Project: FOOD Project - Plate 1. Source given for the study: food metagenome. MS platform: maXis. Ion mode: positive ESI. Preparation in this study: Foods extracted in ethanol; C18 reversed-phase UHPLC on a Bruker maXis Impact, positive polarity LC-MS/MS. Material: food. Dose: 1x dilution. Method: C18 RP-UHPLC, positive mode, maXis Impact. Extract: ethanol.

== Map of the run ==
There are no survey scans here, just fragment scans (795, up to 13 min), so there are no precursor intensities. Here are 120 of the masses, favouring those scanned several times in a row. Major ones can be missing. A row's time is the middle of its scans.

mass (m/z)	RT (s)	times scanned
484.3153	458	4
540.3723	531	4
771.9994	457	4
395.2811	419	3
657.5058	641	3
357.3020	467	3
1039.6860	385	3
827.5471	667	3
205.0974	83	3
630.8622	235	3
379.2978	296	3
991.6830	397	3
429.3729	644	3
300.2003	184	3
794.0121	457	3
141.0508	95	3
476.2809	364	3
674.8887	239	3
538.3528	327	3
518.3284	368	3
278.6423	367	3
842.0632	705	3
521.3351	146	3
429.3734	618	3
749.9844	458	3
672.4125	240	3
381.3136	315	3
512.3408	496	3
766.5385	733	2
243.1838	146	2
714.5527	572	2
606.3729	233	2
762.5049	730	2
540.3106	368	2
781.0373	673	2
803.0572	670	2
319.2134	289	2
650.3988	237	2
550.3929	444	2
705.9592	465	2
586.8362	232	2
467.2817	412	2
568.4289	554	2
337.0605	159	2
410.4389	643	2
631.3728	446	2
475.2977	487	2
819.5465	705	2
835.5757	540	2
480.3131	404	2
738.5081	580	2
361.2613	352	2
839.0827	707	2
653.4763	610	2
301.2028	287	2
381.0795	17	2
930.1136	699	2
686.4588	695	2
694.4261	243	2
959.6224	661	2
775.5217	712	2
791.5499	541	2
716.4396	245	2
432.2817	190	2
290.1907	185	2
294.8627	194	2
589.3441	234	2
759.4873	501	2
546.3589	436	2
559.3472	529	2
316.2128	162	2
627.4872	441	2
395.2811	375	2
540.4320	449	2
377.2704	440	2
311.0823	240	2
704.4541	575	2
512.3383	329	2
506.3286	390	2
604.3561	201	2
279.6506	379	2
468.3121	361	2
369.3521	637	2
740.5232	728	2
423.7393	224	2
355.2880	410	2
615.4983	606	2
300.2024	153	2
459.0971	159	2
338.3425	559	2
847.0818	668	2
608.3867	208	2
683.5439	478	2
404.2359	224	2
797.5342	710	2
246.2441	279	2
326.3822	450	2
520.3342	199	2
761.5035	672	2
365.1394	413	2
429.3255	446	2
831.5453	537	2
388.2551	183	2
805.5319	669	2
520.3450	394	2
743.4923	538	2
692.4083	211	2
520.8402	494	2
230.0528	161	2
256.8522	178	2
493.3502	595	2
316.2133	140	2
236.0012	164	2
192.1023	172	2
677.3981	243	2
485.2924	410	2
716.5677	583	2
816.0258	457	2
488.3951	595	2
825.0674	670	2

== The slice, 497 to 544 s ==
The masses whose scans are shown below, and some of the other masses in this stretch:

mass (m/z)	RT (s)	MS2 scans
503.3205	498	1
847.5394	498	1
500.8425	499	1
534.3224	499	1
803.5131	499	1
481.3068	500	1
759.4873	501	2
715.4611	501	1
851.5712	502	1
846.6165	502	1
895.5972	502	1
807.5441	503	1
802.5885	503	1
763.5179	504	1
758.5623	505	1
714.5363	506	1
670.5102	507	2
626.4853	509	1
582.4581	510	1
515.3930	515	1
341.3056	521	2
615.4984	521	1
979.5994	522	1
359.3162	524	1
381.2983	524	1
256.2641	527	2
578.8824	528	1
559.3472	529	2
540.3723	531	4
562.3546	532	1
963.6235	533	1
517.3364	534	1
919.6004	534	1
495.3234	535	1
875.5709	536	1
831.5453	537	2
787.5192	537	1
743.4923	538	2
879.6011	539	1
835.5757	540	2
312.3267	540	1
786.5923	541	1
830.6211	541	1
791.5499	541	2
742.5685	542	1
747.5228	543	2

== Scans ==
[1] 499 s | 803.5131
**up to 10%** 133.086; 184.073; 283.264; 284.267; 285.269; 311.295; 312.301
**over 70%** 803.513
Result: Best ion formula, uncertain: C40H76NaO14+. Another ion of the same compound would help confirm this. Confidence 0.70.
Assigned peaks: 133.086 = C6H13O3+; 283.264 = C18H35O2+; 311.295 = C20H39O2+; 803.513 = precursor

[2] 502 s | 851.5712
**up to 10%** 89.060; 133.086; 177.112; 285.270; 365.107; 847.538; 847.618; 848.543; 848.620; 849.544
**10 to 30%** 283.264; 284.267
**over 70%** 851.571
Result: Best ion formula, uncertain: C42H84NaO15+. Confidence 0.66.
Candidates for C42H84O15 [M+Na]+, with the chance of each: CCCCCCCCCCCCCCCC(=O)OCCOCCOCCOCCOCCOCCOCCOCCOCCOCCOCCOCCOCCO: 48%; none of these: 52%
Assigned peaks: 89.060 = C4H9O2+; 133.086 = C6H13O3+; 177.112 = C8H17O4+; 283.264 = C18H35O2+; 851.571 = precursor

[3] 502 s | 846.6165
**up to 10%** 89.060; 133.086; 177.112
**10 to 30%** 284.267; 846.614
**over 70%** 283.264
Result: Likely CCCCCCCCCCCCCCCC(=O)OCCOCCOCCOCCOCCOCCOCCOCCOCCOCCOCCOCCOCCO or a close isomer (C42H84O15, [M+NH4]+). Confidence 0.73. Likely class: Fatty Acyls.
Assigned peaks: 89.060 = C4H9O2+; 133.086 = C6H13O3+; 177.112 = C8H17O4+; 283.264 = C18H35O2+; 846.614 = precursor

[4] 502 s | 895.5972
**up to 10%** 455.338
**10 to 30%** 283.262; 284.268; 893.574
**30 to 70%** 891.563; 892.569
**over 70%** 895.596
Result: Best ion formula, uncertain: C44H88NaO16+. A better scan would help confirm this.

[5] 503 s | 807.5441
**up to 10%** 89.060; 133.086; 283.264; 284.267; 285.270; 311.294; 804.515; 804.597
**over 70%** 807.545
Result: The ion is C40H80NaO14+. Another ion of the same compound would help confirm this.

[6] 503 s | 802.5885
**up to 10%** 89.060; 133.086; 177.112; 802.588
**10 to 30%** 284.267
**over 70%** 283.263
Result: Likely CCCCCCCCCCCCCCCC(=O)OCCOCCOCCOCCOCCOCCOCCOCCOCCOCCOCCOCCO or a close isomer (C40H80O14, [M+NH4]+). Confidence 0.72. Likely class: Fatty Acyls.
Assigned peaks: 89.060 = C4H9O2+; 133.086 = C6H13O3+; 177.112 = C8H17O4+; 283.263 = C18H35O2+; 802.588 = precursor

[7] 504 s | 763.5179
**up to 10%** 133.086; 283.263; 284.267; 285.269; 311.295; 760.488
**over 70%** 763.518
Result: The ion is C38H76NaO13+. Another ion of the same compound would help confirm this.

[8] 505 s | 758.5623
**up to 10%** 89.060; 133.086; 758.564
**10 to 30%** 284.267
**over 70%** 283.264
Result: Likely CCCCCCCCCCCCCCCC(=O)OCCOCCOCCOCCOCCOCCOCCOCCOCCOCCOCCO or a close isomer (C38H76O13, [M+NH4]+). Confidence 0.72. Likely class: Fatty Acyls.
Assigned peaks: 89.060 = C4H9O2+; 133.086 = C6H13O3+; 283.264 = C18H35O2+; 758.564 = precursor

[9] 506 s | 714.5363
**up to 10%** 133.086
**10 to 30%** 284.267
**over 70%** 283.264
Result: Likely CCCCCCCCCCCCCCCC(=O)OCCOCCOCCOCCOCCOCCOCCOCCOCCOCCO or a close isomer (C36H72O12, [M+NH4]+). Confidence 0.74. Likely class: Fatty Acyls.
Assigned peaks: 133.086 = C6H13O3+; 283.264 = C18H35O2+

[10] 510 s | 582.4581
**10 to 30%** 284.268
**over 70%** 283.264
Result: Likely CCCCCCCCCCCCCCCC(=O)OCCOCCOCCOCCOCCOCCOCCO or a close isomer (C30H60O9, [M+NH4]+). Confidence 0.75. Likely class: Fatty Acyls.
Assigned peaks: 283.264 = C18H35O2+

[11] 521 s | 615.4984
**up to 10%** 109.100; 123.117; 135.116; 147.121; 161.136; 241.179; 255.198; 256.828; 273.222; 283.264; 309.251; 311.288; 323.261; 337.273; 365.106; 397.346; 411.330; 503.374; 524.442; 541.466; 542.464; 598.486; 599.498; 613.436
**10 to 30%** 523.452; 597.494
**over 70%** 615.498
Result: Best ion formula, uncertain: C39H67O5+. Confidence 0.59.
Assigned peaks: 109.100 = C8H13+; 123.117 = C9H15+; 241.179 = C14H25O3+; 255.198 = C15H27O3+; 273.222 = C19H29O+; 283.264 = C18H35O2+; 323.261 = C20H35O3+; 337.273 = C21H37O3+; 397.346 = C28H45O+; 411.330 = C28H43O2+; 503.374 = C31H51O5+ (loss of C8H16); 523.452 = C36H59O2+ (loss of C3H8O3); 541.466 = C36H61O3+ (loss of C3H6O2); 597.494 = C39H65O4+ (loss of H2O); 615.498 = precursor

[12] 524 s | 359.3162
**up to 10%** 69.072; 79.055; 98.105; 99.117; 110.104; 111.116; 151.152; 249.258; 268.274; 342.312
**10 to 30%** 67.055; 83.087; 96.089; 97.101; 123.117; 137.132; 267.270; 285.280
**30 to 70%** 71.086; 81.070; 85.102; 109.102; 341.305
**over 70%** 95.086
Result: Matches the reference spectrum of MG 18:0: C21H42O4, ion [M+H]+. The spectrum gives chain length, not branching or attachment site. Belongs to monoacylglycerol.
Assigned peaks: 67.055 = C5H7+; 69.072 = C5H9+; 71.086 = C5H11+; 81.070 = C6H9+; 83.087 = C6H11+; 85.102 = C6H13+; 95.086 = C7H11+; 97.101 = C7H13+; 99.117 = C7H15+; 109.102 = C8H13+; 111.116 = C8H15+; 123.117 = C9H15+; 137.132 = C10H17+; 249.258 = C18H33+; 267.270 = C18H35O+ (loss of C3H8O3); 285.280 = C18H37O2+ (loss of C3H6O2); 341.305 = C21H41O3+ (loss of H2O)

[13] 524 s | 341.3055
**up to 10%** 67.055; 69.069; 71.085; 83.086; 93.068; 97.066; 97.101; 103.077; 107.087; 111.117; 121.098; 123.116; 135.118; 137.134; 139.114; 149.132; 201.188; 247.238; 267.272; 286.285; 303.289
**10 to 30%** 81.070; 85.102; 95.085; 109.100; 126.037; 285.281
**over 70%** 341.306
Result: Elutes with scan 12, and the two masses fit one molecule, C21H42O4, as [M+H]+ there and [M+H-H2O]+ here. Probably MG 18:0, C21H42O4, as [M+H-H2O]+. Confidence 0.70.
Assigned peaks: 67.055 = C5H7+; 69.069 = C5H9+; 71.085 = C5H11+; 81.070 = C6H9+; 83.086 = C6H11+; 85.102 = C6H13+; 95.085 = C7H11+; 97.066 = C6H9O+; 97.101 = C7H13+; 103.077 = C5H11O2+; 107.087 = C8H11+; 109.100 = C8H13+; 111.117 = C8H15+; 135.118 = C10H15+; 137.134 = C10H17+; 139.114 = C9H15O+; 149.132 = C11H17+; 267.272 = C18H35O+ (loss of C3H6O2); 285.281 = C18H37O2+ (loss of C3H4O); 303.289 = C18H39O3+ (loss of C3H2); 341.306 = precursor

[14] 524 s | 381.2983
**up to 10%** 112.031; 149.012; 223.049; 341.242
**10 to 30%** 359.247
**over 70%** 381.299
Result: Elutes with scan 12, and the two masses fit one molecule, C21H42O4, as [M+H]+ there and [M+Na]+ here. The ion is then C21H42NaO4+.

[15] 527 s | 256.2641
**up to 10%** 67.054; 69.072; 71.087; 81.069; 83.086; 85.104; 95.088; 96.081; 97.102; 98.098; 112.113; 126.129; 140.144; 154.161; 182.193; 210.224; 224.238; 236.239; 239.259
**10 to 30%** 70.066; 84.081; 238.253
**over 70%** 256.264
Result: Ion C16H34NO+, likely [M+H]+ of C16H33NO; structure open. Confidence 0.97.
Assigned peaks: 67.054 = C5H7+; 69.072 = C5H9+ (loss of C11H25NO); 70.066 = C4H8N+ (loss of C12H26O); 71.087 = C5H11+ (loss of C11H23NO); 81.069 = C6H9+; 83.086 = C6H11+ (loss of C10H23NO); 84.081 = C5H10N+ (loss of C11H24O); 95.088 = C7H11+; 96.081 = C6H10N+; 97.102 = C7H13+ (loss of C9H21NO); 98.098 = C6H12N+ (loss of C10H22O); 112.113 = C7H14N+ (loss of C9H20O); 126.129 = C8H16N+ (loss of C8H18O); 140.144 = C9H18N+ (loss of C7H16O); 154.161 = C10H20N+ (loss of C6H14O); 182.193 = C12H24N+ (loss of C4H10O); 210.224 = C14H28N+ (loss of C2H6O); 224.238 = C15H30N+ (loss of CH4O); 238.253 = C16H32N+ (loss of H2O); 256.264 = precursor

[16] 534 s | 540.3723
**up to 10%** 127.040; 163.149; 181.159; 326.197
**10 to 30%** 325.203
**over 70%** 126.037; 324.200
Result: By mass alone: 163.149 C12H19+. Tentative formulas, best first: C30H54NO5S+ 0.32. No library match.

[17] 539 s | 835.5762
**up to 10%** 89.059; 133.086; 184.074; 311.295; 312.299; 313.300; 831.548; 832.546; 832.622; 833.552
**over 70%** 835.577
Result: The ion is C42H84NaO14+. Another ion of the same compound would help confirm this.

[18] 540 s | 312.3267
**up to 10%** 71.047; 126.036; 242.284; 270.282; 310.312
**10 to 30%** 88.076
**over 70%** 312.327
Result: Ion C20H42NO+, likely [M+H]+ of C20H41NO; structure open. Confidence 0.98.
Candidates for C20H41NO [M+H]+, with the chance of each: N-hexadecylbutanamide, CCCCCCCCCCCCCCCCNC(=O)CCC: 15%; N-hexadecyl-2-methylpropanamide, CCCCCCCCCCCCCCCCNC(=O)C(C)C: 6%; 4-hexadecylmorpholine, CCCCCCCCCCCCCCCCN1CCOCC1: 4%; none of these: 75%
Assigned peaks: 88.076 = C4H10NO+; 242.284 = C16H36N+ (loss of C4H6O); 270.282 = C17H36NO+ (loss of C3H6); 312.327 = precursor

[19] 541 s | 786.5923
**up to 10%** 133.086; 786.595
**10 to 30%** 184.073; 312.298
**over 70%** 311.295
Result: Tentatively CCCCCCCCCCCCCCCCCC(=O)OCCOCCOCCOCCOCCOCCOCCOCCOCCOCCOCCO or a related isomer (C40H80O13, [M+NH4]+). Confidence 0.66. Likely class: Fatty Acyls.
Assigned peaks: 133.086 = C6H13O3+; 311.295 = C20H39O2+; 786.595 = precursor

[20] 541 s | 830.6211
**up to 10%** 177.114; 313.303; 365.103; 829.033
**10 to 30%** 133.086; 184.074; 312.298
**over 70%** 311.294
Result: Likely CCCCCCCCCCCCCCCCCC(=O)OCCOCCOCCOCCOCCOCCOCCOCCOCCOCCOCCOCCO or a close isomer (C42H84O14, [M+NH4]+). Confidence 0.71. Likely class: Fatty Acyls.
Assigned peaks: 133.086 = C6H13O3+; 177.114 = C8H17O4+; 311.294 = C20H39O2+

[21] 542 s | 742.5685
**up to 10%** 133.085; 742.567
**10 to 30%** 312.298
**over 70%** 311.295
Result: Tentatively CCCCCCCCCCCCCCCCCC(=O)OCCOCCOCCOCCOCCOCCOCCOCCOCCOCCO or a related isomer (C38H76O12, [M+NH4]+). Confidence 0.69. Likely class: Fatty Acyls.
Assigned peaks: 133.085 = C6H13O3+; 311.295 = C20H39O2+; 742.567 = precursor

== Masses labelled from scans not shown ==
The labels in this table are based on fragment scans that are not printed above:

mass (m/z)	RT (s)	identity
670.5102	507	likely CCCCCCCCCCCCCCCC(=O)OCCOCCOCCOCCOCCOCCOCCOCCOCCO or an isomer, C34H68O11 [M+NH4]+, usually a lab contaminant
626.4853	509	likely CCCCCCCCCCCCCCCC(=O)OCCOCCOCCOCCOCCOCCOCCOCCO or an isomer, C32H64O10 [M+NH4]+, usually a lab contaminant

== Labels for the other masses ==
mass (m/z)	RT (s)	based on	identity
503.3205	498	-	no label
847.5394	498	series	probably a PEG-type polymer or detergent, one of a series with steps of C2H4O
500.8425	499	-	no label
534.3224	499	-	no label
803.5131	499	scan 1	tentatively C40H76NaO14+, in a PEG-type series, so probably a contaminant
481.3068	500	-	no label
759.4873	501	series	probably a PEG-type polymer or detergent, one of a series with steps of C2H4O
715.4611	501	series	probably a PEG-type polymer or detergent, one of a series with steps of C2H4O
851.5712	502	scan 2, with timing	probably [M+Na]+ of the molecule that gives 846.6165 (C42H84O15), usually a lab contaminant
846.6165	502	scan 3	likely CCCCCCCCCCCCCCCC(=O)OCCOCCOCCOCCOCCOCCOCCOCCOCCOCCOCCOCCOCCO or an isomer, C42H84O15 [M+NH4]+, usually a lab contaminant
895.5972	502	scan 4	tentatively C44H88NaO16+
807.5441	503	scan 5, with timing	probably [M+Na]+ of the molecule that gives 802.5885 (C40H80O14), usually a lab contaminant
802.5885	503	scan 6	likely CCCCCCCCCCCCCCCC(=O)OCCOCCOCCOCCOCCOCCOCCOCCOCCOCCOCCOCCO or an isomer, C40H80O14 [M+NH4]+, usually a lab contaminant
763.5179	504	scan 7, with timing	probably [M+Na]+ of the molecule that gives 758.5623 (C38H76O13), usually a lab contaminant
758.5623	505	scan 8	likely CCCCCCCCCCCCCCCC(=O)OCCOCCOCCOCCOCCOCCOCCOCCOCCOCCOCCO or an isomer, C38H76O13 [M+NH4]+, usually a lab contaminant
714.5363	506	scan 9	likely CCCCCCCCCCCCCCCC(=O)OCCOCCOCCOCCOCCOCCOCCOCCOCCOCCO or an isomer, C36H72O12 [M+NH4]+, usually a lab contaminant
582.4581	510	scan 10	likely CCCCCCCCCCCCCCCC(=O)OCCOCCOCCOCCOCCOCCOCCO or an isomer, C30H60O9 [M+NH4]+, usually a lab contaminant
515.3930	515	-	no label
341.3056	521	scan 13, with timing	probably [M+H-H2O]+ of the molecule that gives 359.3162 (putatively MG 18:0)
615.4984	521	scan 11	tentatively C39H67O5+
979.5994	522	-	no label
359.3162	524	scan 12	putatively MG 18:0, C21H42O4 [M+H]+
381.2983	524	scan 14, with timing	probably [M+Na]+ of the molecule that gives 359.3162 (putatively MG 18:0)
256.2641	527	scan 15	probably C16H33NO [M+H]+
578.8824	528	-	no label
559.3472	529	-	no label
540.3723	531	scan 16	no label
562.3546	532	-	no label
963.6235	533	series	probably a PEG-type polymer or detergent, one of a series with steps of C2H4O
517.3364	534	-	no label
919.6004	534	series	probably a PEG-type polymer or detergent, one of a series with steps of C2H4O
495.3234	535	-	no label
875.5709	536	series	probably a PEG-type polymer or detergent, one of a series with steps of C2H4O
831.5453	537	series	probably a PEG-type polymer or detergent, one of a series with steps of C2H4O
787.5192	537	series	probably a PEG-type polymer or detergent, one of a series with steps of C2H4O
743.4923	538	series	probably a PEG-type polymer or detergent, one of a series with steps of C2H4O
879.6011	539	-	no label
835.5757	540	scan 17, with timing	probably [M+Na]+ of the molecule that gives 830.6211 (C42H84O14), usually a lab contaminant
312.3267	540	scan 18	probably C20H41NO [M+H]+
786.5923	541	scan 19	tentatively CCCCCCCCCCCCCCCCCC(=O)OCCOCCOCCOCCOCCOCCOCCOCCOCCOCCOCCO or an isomer, C40H80O13 [M+NH4]+, usually a lab contaminant
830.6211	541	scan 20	likely CCCCCCCCCCCCCCCCCC(=O)OCCOCCOCCOCCOCCOCCOCCOCCOCCOCCOCCOCCO or an isomer, C42H84O14 [M+NH4]+, usually a lab contaminant
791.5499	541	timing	probably [M+Na]+ of the molecule that gives 786.5923 (C40H80O13), usually a lab contaminant
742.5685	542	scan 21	tentatively CCCCCCCCCCCCCCCCCC(=O)OCCOCCOCCOCCOCCOCCOCCOCCOCCOCCO or an isomer, C38H76O12 [M+NH4]+, usually a lab contaminant
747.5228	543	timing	probably [M+Na]+ of the molecule that gives 742.5685 (C38H76O12), usually a lab contaminant

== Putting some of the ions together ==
- At 502 s, 2 masses probably come from one molecule, likely CCCCCCCCCCCCCCCC(=O)OCCOCCOCCOCCOCCOCCOCCOCCOCCOCCOCCOCCOCCO or an isomer (C42H84O15), usually a lab contaminant: 846.6165 [M+NH4]+ and 851.5712 [M+Na]+.
- At 503 s, 2 masses probably come from one molecule, likely CCCCCCCCCCCCCCCC(=O)OCCOCCOCCOCCOCCOCCOCCOCCOCCOCCOCCOCCO or an isomer (C40H80O14), usually a lab contaminant: 802.5885 [M+NH4]+ and 807.5441 [M+Na]+.
- At 505 s, 2 masses probably come from one molecule, likely CCCCCCCCCCCCCCCC(=O)OCCOCCOCCOCCOCCOCCOCCOCCOCCOCCOCCO or an isomer (C38H76O13), usually a lab contaminant: 758.5623 [M+NH4]+ and 763.5179 [M+Na]+.
- At 524 s, 3 masses probably come from one molecule, putatively MG 18:0 (C21H42O4): 359.3162 [M+H]+, 381.2983 [M+Na]+ and 341.3056 [M+H-H2O]+.
- At 541 s, 2 masses probably come from one molecule, tentatively CCCCCCCCCCCCCCCCCC(=O)OCCOCCOCCOCCOCCOCCOCCOCCOCCOCCOCCO or an isomer (C40H80O13), usually a lab contaminant: 786.5923 [M+NH4]+ and 791.5499 [M+Na]+.
- At 541 s, 2 masses probably come from one molecule, likely CCCCCCCCCCCCCCCCCC(=O)OCCOCCOCCOCCOCCOCCOCCOCCOCCOCCOCCOCCO or an isomer (C42H84O14), usually a lab contaminant: 830.6211 [M+NH4]+ and 835.5757 [M+Na]+.
- At 542 s, 2 masses probably come from one molecule, tentatively CCCCCCCCCCCCCCCCCC(=O)OCCOCCOCCOCCOCCOCCOCCOCCOCCOCCO or an isomer (C38H76O12), usually a lab contaminant: 742.5685 [M+NH4]+ and 747.5228 [M+Na]+.